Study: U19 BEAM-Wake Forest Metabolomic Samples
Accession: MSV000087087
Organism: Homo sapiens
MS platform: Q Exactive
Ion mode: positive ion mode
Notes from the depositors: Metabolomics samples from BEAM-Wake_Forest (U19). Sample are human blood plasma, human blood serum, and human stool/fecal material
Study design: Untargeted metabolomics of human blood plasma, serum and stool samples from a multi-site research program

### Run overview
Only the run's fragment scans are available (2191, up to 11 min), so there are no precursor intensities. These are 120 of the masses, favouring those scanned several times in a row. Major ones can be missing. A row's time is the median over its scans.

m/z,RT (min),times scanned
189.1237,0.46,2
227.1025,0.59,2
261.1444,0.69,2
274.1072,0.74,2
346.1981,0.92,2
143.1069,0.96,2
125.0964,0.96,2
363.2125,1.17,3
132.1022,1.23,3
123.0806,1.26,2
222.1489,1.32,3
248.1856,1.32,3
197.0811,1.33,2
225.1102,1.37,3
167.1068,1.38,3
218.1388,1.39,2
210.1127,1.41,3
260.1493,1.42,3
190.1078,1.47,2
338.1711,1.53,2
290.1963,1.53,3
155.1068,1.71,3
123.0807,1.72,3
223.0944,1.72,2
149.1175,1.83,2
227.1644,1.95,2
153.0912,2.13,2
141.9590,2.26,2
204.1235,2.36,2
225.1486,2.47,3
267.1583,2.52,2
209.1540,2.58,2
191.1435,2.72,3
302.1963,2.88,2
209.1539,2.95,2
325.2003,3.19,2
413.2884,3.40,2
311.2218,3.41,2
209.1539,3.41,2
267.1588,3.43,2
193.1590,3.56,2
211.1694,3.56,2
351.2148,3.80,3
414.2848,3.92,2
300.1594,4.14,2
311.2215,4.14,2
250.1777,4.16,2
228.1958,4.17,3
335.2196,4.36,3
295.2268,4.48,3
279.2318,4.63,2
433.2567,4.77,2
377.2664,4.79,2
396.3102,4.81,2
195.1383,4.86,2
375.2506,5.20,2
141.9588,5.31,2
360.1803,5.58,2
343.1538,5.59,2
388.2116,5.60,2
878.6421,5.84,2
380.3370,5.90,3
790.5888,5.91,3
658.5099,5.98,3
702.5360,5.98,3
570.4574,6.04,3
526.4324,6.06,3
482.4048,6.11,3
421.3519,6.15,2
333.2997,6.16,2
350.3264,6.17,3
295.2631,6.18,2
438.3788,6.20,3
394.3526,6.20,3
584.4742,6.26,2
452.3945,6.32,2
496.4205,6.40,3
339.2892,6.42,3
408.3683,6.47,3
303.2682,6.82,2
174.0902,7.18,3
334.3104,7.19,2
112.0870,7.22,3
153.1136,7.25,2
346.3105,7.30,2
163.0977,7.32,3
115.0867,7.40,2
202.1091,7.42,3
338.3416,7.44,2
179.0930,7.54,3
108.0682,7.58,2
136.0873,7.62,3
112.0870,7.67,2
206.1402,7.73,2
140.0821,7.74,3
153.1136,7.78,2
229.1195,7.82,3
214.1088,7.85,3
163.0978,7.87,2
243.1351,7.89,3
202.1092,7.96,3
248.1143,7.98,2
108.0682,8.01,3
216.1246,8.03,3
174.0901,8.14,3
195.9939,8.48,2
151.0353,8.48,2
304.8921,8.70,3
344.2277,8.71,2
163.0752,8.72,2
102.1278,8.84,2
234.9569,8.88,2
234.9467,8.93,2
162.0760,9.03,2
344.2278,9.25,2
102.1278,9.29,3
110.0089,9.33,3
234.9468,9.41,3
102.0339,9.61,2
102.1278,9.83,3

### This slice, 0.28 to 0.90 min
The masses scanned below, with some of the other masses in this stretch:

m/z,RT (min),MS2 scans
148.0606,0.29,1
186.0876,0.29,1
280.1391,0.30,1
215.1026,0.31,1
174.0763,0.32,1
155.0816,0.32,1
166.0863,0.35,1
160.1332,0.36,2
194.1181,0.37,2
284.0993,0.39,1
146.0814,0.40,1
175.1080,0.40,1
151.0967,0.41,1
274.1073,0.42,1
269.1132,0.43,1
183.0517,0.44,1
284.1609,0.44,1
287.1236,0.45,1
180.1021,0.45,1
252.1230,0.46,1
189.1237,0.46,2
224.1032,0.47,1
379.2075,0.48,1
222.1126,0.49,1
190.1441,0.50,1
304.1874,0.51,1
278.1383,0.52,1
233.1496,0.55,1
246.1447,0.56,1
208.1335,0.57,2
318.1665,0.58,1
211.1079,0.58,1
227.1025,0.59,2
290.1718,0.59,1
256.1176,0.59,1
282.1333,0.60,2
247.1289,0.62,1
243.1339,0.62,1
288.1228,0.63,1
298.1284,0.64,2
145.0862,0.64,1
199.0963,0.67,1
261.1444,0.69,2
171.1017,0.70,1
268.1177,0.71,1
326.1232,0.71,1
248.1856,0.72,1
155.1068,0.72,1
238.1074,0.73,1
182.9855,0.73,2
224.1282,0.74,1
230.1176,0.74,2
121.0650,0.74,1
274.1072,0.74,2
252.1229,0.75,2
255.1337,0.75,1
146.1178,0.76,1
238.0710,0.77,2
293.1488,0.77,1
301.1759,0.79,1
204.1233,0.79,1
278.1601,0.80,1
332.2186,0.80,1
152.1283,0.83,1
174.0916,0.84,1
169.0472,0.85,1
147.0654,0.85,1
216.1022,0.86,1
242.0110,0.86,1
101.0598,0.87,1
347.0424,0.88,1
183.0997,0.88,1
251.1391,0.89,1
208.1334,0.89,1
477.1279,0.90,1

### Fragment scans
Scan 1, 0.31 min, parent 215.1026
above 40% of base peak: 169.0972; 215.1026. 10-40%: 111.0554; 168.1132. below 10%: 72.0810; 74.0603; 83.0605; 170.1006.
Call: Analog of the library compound (CC(O)CNC(Cc1cnc[nH]1)C(=O)O); mass difference +0.9840, +O -HN. Likely C9H14N2O4, observed as [M+H]+. Treat the relationship as a lead only.
Peak assignments: 83.0605 C4H7N2+; 111.0554 C5H7N2O+; 169.0972 C8H13N2O2+ (CH2O2 lost); 215.1026 C9H15N2O4+ precursor

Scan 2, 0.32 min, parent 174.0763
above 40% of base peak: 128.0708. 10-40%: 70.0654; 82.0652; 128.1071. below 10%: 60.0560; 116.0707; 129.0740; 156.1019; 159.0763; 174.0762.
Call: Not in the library, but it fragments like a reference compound (CCC(NC(C)C(=O)O)C(=O)O) offset by -2.0157 = -H2. That gives C7H11NO4 ([M+H]+). The link is tentative.
Peak assignments: 70.0654 C4H8N+; 82.0652 C5H8N+ (C2H4O4 lost); 116.0707 C5H10NO2+ (C2H2O2 lost); 128.0708 C6H10NO2+ (CH2O2 lost); 174.0762 C7H12NO4+ precursor

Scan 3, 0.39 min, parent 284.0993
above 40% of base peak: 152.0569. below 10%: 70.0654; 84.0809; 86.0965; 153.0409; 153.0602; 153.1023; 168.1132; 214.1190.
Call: Ion C10H14N5O5+, likely [M+H]+ of C10H13N5O5; structure open.
Structure candidates for C10H13N5O5 [M+H]+, most likely first: Guanosine, Nc1nc2c(ncn2C2OC(CO)C(O)C2O)c(=O)[nH]1, p=0.17; O=c1[nH]c(NC2OCC(O)C(O)C2O)nc2nc[nH]c12, p=0.06; Crotonoside, Nc1nc(O)nc2c1ncn2C1OC(CO)C(O)C1O, p=0.04; Nc1nc2c(ncn2C2(O)COC(CO)C2O)c(=O)[nH]1, p=0.03; something else, p=0.70
Peak assignments: 70.0654 C4H8N+; 84.0809 C5H10N+; 152.0569 C5H6N5O+; 153.0409 C5H5N4O2+; 153.1023 C8H13N2O+; 168.1132 C8H14N3O+

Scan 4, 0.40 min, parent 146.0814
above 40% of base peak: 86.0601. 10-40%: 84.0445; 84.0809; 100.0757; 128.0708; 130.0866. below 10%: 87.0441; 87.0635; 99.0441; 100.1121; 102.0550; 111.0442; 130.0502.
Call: Ion C6H12NO3+, likely [M+H]+ of C6H11NO3; structure open.
Peak assignments: 84.0445 C4H6NO+ (C2H6O2 lost); 84.0809 C5H10N+ (CH2O3 lost); 86.0601 C4H8NO+ (C2H4O2 lost); 87.0441 C4H7O2+ (C2H5NO lost); 99.0441 C5H7O2+ (CH5NO lost); 100.0757 C5H10NO+ (CH2O2 lost); 102.0550 C4H8NO2+ (C2H4O lost); 111.0442 C6H7O2+ (H2O + NH3 lost); 128.0708 C6H10NO2+ (H2O lost); 130.0502 C5H8NO3+ (CH4 lost)

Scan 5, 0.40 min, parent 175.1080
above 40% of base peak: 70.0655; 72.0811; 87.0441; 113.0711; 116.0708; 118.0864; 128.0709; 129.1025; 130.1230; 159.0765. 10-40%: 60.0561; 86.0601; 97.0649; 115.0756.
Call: Ion C7H15N2O3+, likely [M+H]+ of C7H14N2O3; structure open.
Structure candidates for C7H14N2O3 [M+H]+, most likely first: Gly-Val, CC(C)C(NC(=O)CN)C(=O)O, p=0.19; something else, p=0.81
Peak assignments: 70.0655 C4H8N+; 72.0811 C4H10N+; 86.0601 C4H8NO+ (C3H7NO2 lost); 87.0441 C4H7O2+ (C3H8N2O lost); 97.0649 C6H9O+ (CH6N2O2 lost); 113.0711 C5H9N2O+ (C2H6O2 lost); 115.0756 C6H11O2+ (CH4N2O lost); 116.0708 C5H10NO2+ (C2H5NO lost); 118.0864 C5H12NO2+ (C2H3NO lost); 128.0709 C6H10NO2+ (CH5NO lost); 129.1025 C6H13N2O+ (CH2O2 lost); 159.0765 C6H11N2O3+ (CH4 lost)

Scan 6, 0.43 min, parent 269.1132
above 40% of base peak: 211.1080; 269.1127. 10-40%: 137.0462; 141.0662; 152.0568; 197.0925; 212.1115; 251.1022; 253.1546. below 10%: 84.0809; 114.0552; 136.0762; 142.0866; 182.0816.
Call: Composition C12H17N2O5+; not identified further.
Peak assignments: 84.0809 C5H10N+; 114.0552 C5H8NO2+; 136.0762 C8H10NO+; 141.0662 C6H9N2O2+; 142.0866 C7H12NO2+; 182.0816 C9H12NO3+ (C3H5NO2 lost); 197.0925 C9H13N2O3+ (C3H4O2 lost); 211.1080 C10H15N2O3+ (C2H2O2 lost); 251.1022 C12H15N2O4+ (H2O lost); 269.1127 C12H17N2O5+ precursor

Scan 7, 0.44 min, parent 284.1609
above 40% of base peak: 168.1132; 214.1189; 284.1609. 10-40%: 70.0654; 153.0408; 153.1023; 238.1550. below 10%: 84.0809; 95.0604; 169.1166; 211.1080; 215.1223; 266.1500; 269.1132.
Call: Ion C13H22N3O4+, likely [M+H]+ of C13H21N3O4; structure open.
Peak assignments: 70.0654 C4H8N+; 84.0809 C5H10N+; 95.0604 C5H7N2+; 153.1023 C8H13N2O+; 168.1132 C8H14N3O+; 211.1080 C10H15N2O3+ (C3H7NO lost); 214.1189 C9H16N3O3+ (C4H6O lost); 238.1550 C12H20N3O2+ (CH2O2 lost); 266.1500 C13H20N3O3+ (H2O lost); 284.1609 C13H22N3O4+ precursor

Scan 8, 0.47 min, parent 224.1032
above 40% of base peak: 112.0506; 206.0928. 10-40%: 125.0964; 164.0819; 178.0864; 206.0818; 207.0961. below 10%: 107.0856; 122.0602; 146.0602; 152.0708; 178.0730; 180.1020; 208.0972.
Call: Ion C10H14N3O3+, likely [M+H]+ of C10H13N3O3; structure open.
Peak assignments: 107.0856 C8H11+; 112.0506 C4H6N3O+; 122.0602 C7H8NO+; 125.0964 C8H13O+ (C2HN3O2 lost); 146.0602 C9H8NO+ (CH6N2O2 lost); 152.0708 C8H10NO2+ (C2H4N2O lost); 164.0819 C8H10N3O+ (C2H4O2 lost); 206.0928 C10H12N3O2+ (H2O lost)

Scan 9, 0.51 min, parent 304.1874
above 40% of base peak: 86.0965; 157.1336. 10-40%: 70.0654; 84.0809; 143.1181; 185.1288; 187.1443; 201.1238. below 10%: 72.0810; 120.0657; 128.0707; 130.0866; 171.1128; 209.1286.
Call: Ion C13H26N3O5+, likely [M+H]+ of C13H25N3O5; structure open. Likely class: Polypeptides.
Structure candidates for C13H25N3O5 [M+H]+, most likely first: Ile-Ala-Thr, CCC(C)C(N)C(=O)NC(C)C(=O)NC(C(=O)O)C(C)O, p=0.24; Leu-Ala-Thr, CC(C)CC(N)C(=O)NC(C)C(=O)NC(C(=O)O)C(C)O, p=0.06; something else, p=0.70
Peak assignments: 70.0654 C4H8N+; 72.0810 C4H10N+; 84.0809 C5H10N+; 86.0965 C5H12N+; 120.0657 C4H10NO3+; 128.0707 C6H10NO2+; 130.0866 C6H12NO2+; 143.1181 C7H15N2O+; 157.1336 C8H17N2O+; 171.1128 C8H15N2O2+; 185.1288 C9H17N2O2+; 187.1443 C9H19N2O2+; 201.1238 C9H17N2O3+; 209.1286 C11H17N2O2+

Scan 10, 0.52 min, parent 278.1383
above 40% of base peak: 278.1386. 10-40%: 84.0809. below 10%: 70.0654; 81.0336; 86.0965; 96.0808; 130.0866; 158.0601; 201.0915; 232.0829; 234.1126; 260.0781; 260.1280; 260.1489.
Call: Composition C15H20NO4+; not identified further.
Peak assignments: 70.0654 C4H8N+; 81.0336 C5H5O+; 84.0809 C5H10N+; 86.0965 C5H12N+; 96.0808 C6H10N+; 130.0866 C6H12NO2+; 158.0601 C10H8NO+; 201.0915 C13H13O2+ (C2H7NO2 lost); 234.1126 C13H16NO3+ (C2H4O lost); 260.1280 C15H18NO3+ (H2O lost); 278.1386 C15H20NO4+ precursor

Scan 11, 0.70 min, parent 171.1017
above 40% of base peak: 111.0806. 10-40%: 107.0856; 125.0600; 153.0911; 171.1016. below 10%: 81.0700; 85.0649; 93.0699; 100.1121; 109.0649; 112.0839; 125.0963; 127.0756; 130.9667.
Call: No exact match. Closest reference: 6-[(2Z)-pent-2-en-1-yl]oxan-2-one, CCC=CCC1CCCC(=O)O1 ([M+H]+ 169.1223), shifted by +1.9793 (+O -CH2). Ion C9H15O3+, neutral C9H14O3. The formula is firmer than the structure.
Peak assignments: 81.0700 C6H9+ (C3H6O3 lost); 85.0649 C5H9O+ (C4H6O2 lost); 93.0699 C7H9+ (C2H6O3 lost); 107.0856 C8H11+ (CH2O2 + H2O lost); 109.0649 C7H9O+ (C2H6O2 lost); 111.0806 C7H11O+ (C2H4O2 lost); 125.0600 C7H9O2+ (C2H6O lost); 125.0963 C8H13O+ (CH2O2 lost); 127.0756 C7H11O2+ (C2H4O lost); 153.0911 C9H13O2+ (H2O lost); 171.1016 C9H15O3+ precursor

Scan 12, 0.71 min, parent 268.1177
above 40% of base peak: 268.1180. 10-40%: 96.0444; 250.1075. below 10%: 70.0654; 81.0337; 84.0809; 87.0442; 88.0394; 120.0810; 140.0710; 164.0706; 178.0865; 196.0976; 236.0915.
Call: Ion C13H18NO5+, likely [M+H]+ of C13H17NO5; structure open.
Structure candidates for C13H17NO5 [M+H]+, most likely first: COCCCN1CC23C=CC(O2)C(C(=O)O)C3C1=O, p=0.39; COC(=O)C1=CN(CCO)C(=O)C2C(CO)=CCC12, p=0.05; something else, p=0.56
Peak assignments: 70.0654 C4H8N+; 81.0337 C5H5O+; 84.0809 C5H10N+; 87.0442 C4H7O2+; 88.0394 C3H6NO2+; 96.0444 C5H6NO+; 120.0810 C8H10N+; 140.0710 C7H10NO2+; 164.0706 C9H10NO2+; 178.0865 C10H12NO2+ (C3H6O3 lost); 196.0976 C10H14NO3+ (C3H4O2 lost); 236.0915 C12H14NO4+ (CH4O lost); 250.1075 C13H16NO4+ (H2O lost); 268.1180 C13H18NO5+ precursor

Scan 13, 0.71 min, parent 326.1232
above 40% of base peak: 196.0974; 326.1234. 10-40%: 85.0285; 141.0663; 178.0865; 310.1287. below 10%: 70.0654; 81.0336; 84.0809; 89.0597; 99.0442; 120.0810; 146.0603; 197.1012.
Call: Tentative composition C15H20NO7+.
Peak assignments: 70.0654 C4H8N+; 81.0336 C5H5O+; 84.0809 C5H10N+; 85.0285 C4H5O2+; 89.0597 C4H9O2+; 99.0442 C5H7O2+; 120.0810 C8H10N+; 146.0603 C9H8NO+; 178.0865 C10H12NO2+; 196.0974 C10H14NO3+; 326.1234 C15H20NO7+ precursor

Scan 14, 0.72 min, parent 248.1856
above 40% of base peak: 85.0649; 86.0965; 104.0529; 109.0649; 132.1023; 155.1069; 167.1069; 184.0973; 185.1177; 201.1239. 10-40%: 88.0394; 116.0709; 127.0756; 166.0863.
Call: Composition C12H26NO4+; not identified further.
Peak assignments: 85.0649 C5H9O+; 109.0649 C7H9O+; 127.0756 C7H11O2+; 155.1069 C9H15O2+; 167.1069 C10H15O2+; 185.1177 C10H17O3+

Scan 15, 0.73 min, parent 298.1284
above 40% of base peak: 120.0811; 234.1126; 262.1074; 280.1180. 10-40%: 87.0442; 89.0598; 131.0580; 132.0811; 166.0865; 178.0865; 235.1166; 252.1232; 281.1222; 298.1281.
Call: Ion C14H20NO6+, likely [M+H]+ of C14H19NO6; structure open. Likely class: Carboxylic acids and derivatives.
Structure candidates for C14H19NO6 [M+H]+, most likely first: O=C(O)C(Cc1ccccc1)NCC1(O)OCC(O)C1O, p=0.24; O=C(O)C(Cc1ccccc1)NCC(=O)C(O)C(O)CO, p=0.19; something else, p=0.57
Peak assignments: 87.0442 C4H7O2+; 89.0598 C4H9O2+; 120.0811 C8H10N+; 132.0811 C9H10N+; 166.0865 C9H12NO2+; 178.0865 C10H12NO2+; 234.1126 C13H16NO3+ (CH2O2 + H2O lost); 252.1232 C13H18NO4+ (CH2O2 lost); 262.1074 C14H16NO4+ (2 H2O lost); 280.1180 C14H18NO5+ (H2O lost); 298.1281 C14H20NO6+ precursor

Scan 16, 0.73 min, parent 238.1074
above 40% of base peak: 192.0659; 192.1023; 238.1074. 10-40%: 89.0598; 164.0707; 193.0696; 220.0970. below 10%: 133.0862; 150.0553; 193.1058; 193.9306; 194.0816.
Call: Ion C12H16NO4+, likely [M+H]+ of C12H15NO4; structure open.
Peak assignments: 89.0598 C4H9O2+; 133.0862 C6H13O3+; 150.0553 C8H8NO2+ (C4H8O2 lost); 164.0707 C9H10NO2+ (C3H6O2 lost); 192.0659 C10H10NO3+ (C2H6O lost); 192.1023 C11H14NO2+ (CH2O2 lost); 194.0816 C10H12NO3+ (C2H4O lost); 220.0970 C12H14NO3+ (H2O lost); 238.1074 C12H16NO4+ precursor

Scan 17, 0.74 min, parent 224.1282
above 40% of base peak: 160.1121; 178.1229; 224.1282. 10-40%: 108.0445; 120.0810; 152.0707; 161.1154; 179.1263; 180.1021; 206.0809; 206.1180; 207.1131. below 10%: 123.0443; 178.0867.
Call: Composition C12H18NO3+; not identified further.
Peak assignments: 108.0445 C6H6NO+; 120.0810 C8H10N+; 123.0443 C7H7O2+; 152.0707 C8H10NO2+ (C4H8O lost); 160.1121 C11H14N+ (CH2O2 + H2O lost); 178.0867 C10H12NO2+ (C2H6O lost); 178.1229 C11H16NO+ (CH2O2 lost); 180.1021 C10H14NO2+ (C2H4O lost); 206.1180 C12H16NO2+ (H2O lost); 224.1282 C12H18NO3+ precursor

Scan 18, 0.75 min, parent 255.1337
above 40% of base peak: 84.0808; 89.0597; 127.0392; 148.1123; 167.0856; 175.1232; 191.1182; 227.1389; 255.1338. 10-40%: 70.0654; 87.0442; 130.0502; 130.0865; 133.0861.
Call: Tentatively pyrraline, NC(CCCCn1c(C=O)ccc1CO)C(=O)O (C12H18N2O4, [M+H]+). A better scan would help confirm this.
Structure candidates for C12H18N2O4 [M+H]+, most likely first: pyrraline, NC(CCCCn1c(C=O)ccc1CO)C(=O)O, p=0.58; something else, p=0.42
Peak assignments: 70.0654 C4H8N+; 84.0808 C5H10N+; 87.0442 C4H7O2+; 89.0597 C4H9O2+; 127.0392 C6H7O3+; 130.0502 C5H8NO3+; 130.0865 C6H12NO2+; 133.0861 C6H13O3+; 148.1123 C10H14N+; 175.1232 C11H15N2+ (CH4O4 lost); 191.1182 C11H15N2O+ (CH2O2 + H2O lost); 227.1389 C11H19N2O3+ (CO lost); 255.1338 C12H19N2O4+ precursor

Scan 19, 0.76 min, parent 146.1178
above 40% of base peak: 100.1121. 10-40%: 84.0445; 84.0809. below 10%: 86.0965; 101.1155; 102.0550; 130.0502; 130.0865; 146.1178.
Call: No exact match. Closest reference: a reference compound, CC(O)CNC(C)C(=O)O ([M+H]+ 148.0968), shifted by -1.9793 (+CH2 -O). Ion C7H16NO2+, neutral C7H15NO2. The scaffold is a hypothesis.
Peak assignments: 84.0445 C4H6NO+; 84.0809 C5H10N+ (C2H6O2 lost); 86.0965 C5H12N+ (C2H4O2 lost); 100.1121 C6H14N+ (CH2O2 lost); 102.0550 C4H8NO2+ (C3H8 lost); 130.0865 C6H12NO2+ (CH4 lost); 146.1178 C7H16NO2+ precursor

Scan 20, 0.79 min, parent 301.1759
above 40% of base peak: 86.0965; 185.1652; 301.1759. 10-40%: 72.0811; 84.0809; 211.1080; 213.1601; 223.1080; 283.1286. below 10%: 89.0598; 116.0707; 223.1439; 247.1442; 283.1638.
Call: Composition C14H25N2O5+; not identified further.
Peak assignments: 72.0811 C4H10N+; 84.0809 C5H10N+; 86.0965 C5H12N+; 89.0598 C4H9O2+; 116.0707 C5H10NO2+; 185.1652 C10H21N2O+; 211.1080 C10H15N2O3+ (C4H10O2 lost); 213.1601 C11H21N2O2+ (C3H4O3 lost); 223.1080 C11H15N2O3+; 223.1439 C12H19N2O2+ (C2H6O3 lost); 247.1442 C14H19N2O2+ (3 H2O lost); 301.1759 C14H25N2O5+ precursor

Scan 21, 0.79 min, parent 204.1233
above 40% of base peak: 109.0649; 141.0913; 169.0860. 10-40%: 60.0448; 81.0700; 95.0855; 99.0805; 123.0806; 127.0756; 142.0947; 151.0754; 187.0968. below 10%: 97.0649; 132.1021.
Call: Composition C9H18NO4+; not identified further.
Peak assignments: 81.0700 C6H9+; 95.0855 C7H11+; 97.0649 C6H9O+; 99.0805 C6H11O+; 109.0649 C7H9O+; 123.0806 C8H11O+; 127.0756 C7H11O2+ (C2H7NO2 lost); 141.0913 C8H13O2+ (CH5NO2 lost); 151.0754 C9H11O2+ (2 H2O + NH3 lost); 169.0860 C9H13O3+ (H2O + NH3 lost); 187.0968 C9H15O4+ (NH3 lost)

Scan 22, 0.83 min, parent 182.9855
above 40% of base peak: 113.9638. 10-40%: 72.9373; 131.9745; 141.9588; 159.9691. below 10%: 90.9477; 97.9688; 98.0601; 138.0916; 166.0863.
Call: Reads as inorganic or metal-containing ion.

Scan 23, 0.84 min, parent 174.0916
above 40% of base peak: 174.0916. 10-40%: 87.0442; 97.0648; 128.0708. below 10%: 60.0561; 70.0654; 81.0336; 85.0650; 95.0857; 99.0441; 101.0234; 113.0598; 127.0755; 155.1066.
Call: Fragments with one fitting formula: 95.0857 C7H11+, 81.0336 C5H5O+.

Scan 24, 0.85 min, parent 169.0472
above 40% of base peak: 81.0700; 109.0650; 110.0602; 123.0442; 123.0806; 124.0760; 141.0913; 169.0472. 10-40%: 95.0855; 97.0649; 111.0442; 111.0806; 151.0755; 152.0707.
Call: Fragments with one fitting formula: 97.0649 C6H9O+.

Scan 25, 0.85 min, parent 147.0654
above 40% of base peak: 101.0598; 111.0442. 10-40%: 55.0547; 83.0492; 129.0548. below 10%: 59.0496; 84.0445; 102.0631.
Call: adipic acid, C6H10O4, [M+H]+, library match (level 2). SMILES O=C(O)CCCCC(=O)O.
Peak assignments: 55.0547 C4H7+ (C2H4O4 lost); 59.0496 C3H7O+ (C3H4O3 lost); 83.0492 C5H7O+ (CH2O2 + H2O lost); 101.0598 C5H9O2+ (CH2O2 lost); 111.0442 C6H7O2+ (2 H2O lost); 129.0548 C6H9O3+ (H2O lost)

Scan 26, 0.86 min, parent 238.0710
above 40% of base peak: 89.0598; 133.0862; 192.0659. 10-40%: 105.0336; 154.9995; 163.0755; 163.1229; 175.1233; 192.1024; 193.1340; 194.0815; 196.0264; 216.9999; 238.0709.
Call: Composition C11H12NO5+; not identified further.

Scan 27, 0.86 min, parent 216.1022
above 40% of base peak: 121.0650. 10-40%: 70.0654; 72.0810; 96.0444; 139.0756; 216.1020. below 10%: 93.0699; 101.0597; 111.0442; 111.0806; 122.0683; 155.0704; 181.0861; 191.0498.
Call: Tentative composition C13H14NO2+.
Peak assignments: 70.0654 C4H8N+; 93.0699 C7H9+; 96.0444 C5H6NO+; 101.0597 C5H9O2+; 111.0442 C6H7O2+; 111.0806 C7H11O+; 121.0650 C8H9O+ (C5H5NO lost); 139.0756 C8H11O2+ (C5H3N lost); 216.1020 C13H14NO2+ precursor

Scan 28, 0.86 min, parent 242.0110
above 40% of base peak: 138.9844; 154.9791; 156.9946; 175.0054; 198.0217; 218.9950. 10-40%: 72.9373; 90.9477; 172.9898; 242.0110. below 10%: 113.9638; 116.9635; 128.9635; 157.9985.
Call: Probably not a sample metabolite as such: iron adduct ion, FeC8H12NO4+.

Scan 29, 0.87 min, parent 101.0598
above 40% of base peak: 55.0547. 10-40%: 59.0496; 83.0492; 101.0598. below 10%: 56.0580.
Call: Composition C5H9O2+; not identified further. Likely class: Lactones. May be an in-source fragment.
Peak assignments: 55.0547 C4H7+ (CH2O2 lost); 59.0496 C3H7O+ (C2H2O lost); 83.0492 C5H7O+ (H2O lost); 101.0598 C5H9O2+ precursor

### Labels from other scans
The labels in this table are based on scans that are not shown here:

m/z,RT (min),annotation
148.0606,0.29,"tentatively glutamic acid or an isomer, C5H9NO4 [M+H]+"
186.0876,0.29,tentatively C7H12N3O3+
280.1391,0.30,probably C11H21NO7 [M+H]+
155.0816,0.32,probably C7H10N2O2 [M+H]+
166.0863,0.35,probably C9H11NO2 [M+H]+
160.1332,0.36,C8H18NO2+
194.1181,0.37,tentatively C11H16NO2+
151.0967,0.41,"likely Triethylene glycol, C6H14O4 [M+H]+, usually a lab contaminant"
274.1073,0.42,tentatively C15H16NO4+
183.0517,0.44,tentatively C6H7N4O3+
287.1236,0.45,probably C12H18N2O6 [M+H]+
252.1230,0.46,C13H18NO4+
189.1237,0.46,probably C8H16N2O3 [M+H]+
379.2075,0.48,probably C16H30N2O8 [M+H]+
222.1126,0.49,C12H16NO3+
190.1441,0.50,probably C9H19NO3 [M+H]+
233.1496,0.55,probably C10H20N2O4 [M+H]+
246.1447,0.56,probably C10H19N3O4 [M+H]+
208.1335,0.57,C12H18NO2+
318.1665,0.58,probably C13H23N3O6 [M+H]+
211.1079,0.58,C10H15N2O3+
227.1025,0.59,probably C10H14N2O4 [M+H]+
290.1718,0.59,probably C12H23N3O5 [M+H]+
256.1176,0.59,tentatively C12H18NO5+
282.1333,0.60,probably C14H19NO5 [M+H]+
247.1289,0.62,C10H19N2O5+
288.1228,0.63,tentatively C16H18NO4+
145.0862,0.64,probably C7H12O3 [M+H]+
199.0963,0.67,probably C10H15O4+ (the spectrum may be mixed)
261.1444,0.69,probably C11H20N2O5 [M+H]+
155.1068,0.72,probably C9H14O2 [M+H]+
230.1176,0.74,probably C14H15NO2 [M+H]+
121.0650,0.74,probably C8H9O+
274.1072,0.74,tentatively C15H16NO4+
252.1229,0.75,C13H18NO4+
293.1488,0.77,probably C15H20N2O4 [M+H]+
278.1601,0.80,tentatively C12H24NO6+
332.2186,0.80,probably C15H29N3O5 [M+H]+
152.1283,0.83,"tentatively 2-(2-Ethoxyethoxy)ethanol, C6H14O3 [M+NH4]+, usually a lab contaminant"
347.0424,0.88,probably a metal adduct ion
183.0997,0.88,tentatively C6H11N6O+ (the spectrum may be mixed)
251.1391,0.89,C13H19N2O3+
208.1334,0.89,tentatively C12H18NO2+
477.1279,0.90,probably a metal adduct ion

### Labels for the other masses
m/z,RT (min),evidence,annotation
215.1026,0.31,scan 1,probably C9H14N2O4 [M+H]+
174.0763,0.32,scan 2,probably C7H11NO4 [M+H]+
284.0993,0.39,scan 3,probably C10H13N5O5 [M+H]+
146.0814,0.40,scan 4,probably C6H11NO3 [M+H]+
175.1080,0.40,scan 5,probably C7H14N2O3 [M+H]+
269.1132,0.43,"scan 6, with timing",probably [M+H-H2O]+ of the molecule that gives 287.1236 (C12H18N2O6)
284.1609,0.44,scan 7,probably C13H21N3O4 [M+H]+
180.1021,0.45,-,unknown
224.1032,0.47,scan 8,probably C10H13N3O3 [M+H]+
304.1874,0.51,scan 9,probably C13H25N3O5 [M+H]+
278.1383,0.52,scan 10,C15H20NO4+
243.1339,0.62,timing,probably [M+H-H2O]+ of the molecule that gives 261.1444 (C11H20N2O5)
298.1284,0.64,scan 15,probably C14H19NO6 [M+H]+
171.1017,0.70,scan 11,probably C9H14O3 [M+H]+
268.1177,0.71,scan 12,probably C13H17NO5 [M+H]+
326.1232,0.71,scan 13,tentatively C15H20NO7+
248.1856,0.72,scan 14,C12H26NO4+
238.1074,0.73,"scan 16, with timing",probably [M+H-NH3]+ of the molecule that gives 255.1337 (tentatively pyrraline)
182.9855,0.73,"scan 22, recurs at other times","probably an inorganic or metal-containing ion (perhaps background, or a peak's tail)"
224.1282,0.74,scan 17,C12H18NO3+
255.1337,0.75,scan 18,"tentatively pyrraline, C12H18N2O4 [M+H]+"
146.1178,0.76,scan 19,probably C7H15NO2 [M+H]+
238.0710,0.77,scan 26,probably C11H12NO5+
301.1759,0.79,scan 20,C14H25N2O5+
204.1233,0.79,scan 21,C9H18NO4+
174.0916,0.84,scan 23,unknown
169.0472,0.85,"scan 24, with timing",probably [M+Na]+ of the molecule that gives 147.0654 (putatively adipic acid)
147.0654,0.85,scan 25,"putatively adipic acid, C6H10O4 [M+H]+"
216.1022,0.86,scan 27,tentatively C13H14NO2+
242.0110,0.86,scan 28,probably an iron adduct ion
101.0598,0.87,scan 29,C5H9O2+

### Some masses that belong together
- At 0.45 min, 2 masses probably come from one molecule, C12H18N2O6: 287.1236 [M+H]+ and 269.1132 [M+H-H2O]+.
- At 0.69 min, 2 masses probably come from one molecule, C11H20N2O5: 261.1444 [M+H]+ and 243.1339 [M+H-H2O]+.
- At 0.75 min, 2 masses probably come from one molecule, tentatively pyrraline (C12H18N2O4): 255.1337 [M+H]+ and 238.1074 [M+H-NH3]+.
- At 0.85 min, 2 masses probably come from one molecule, putatively adipic acid (C6H10O4): 147.0654 [M+H]+ and 169.0472 [M+Na]+.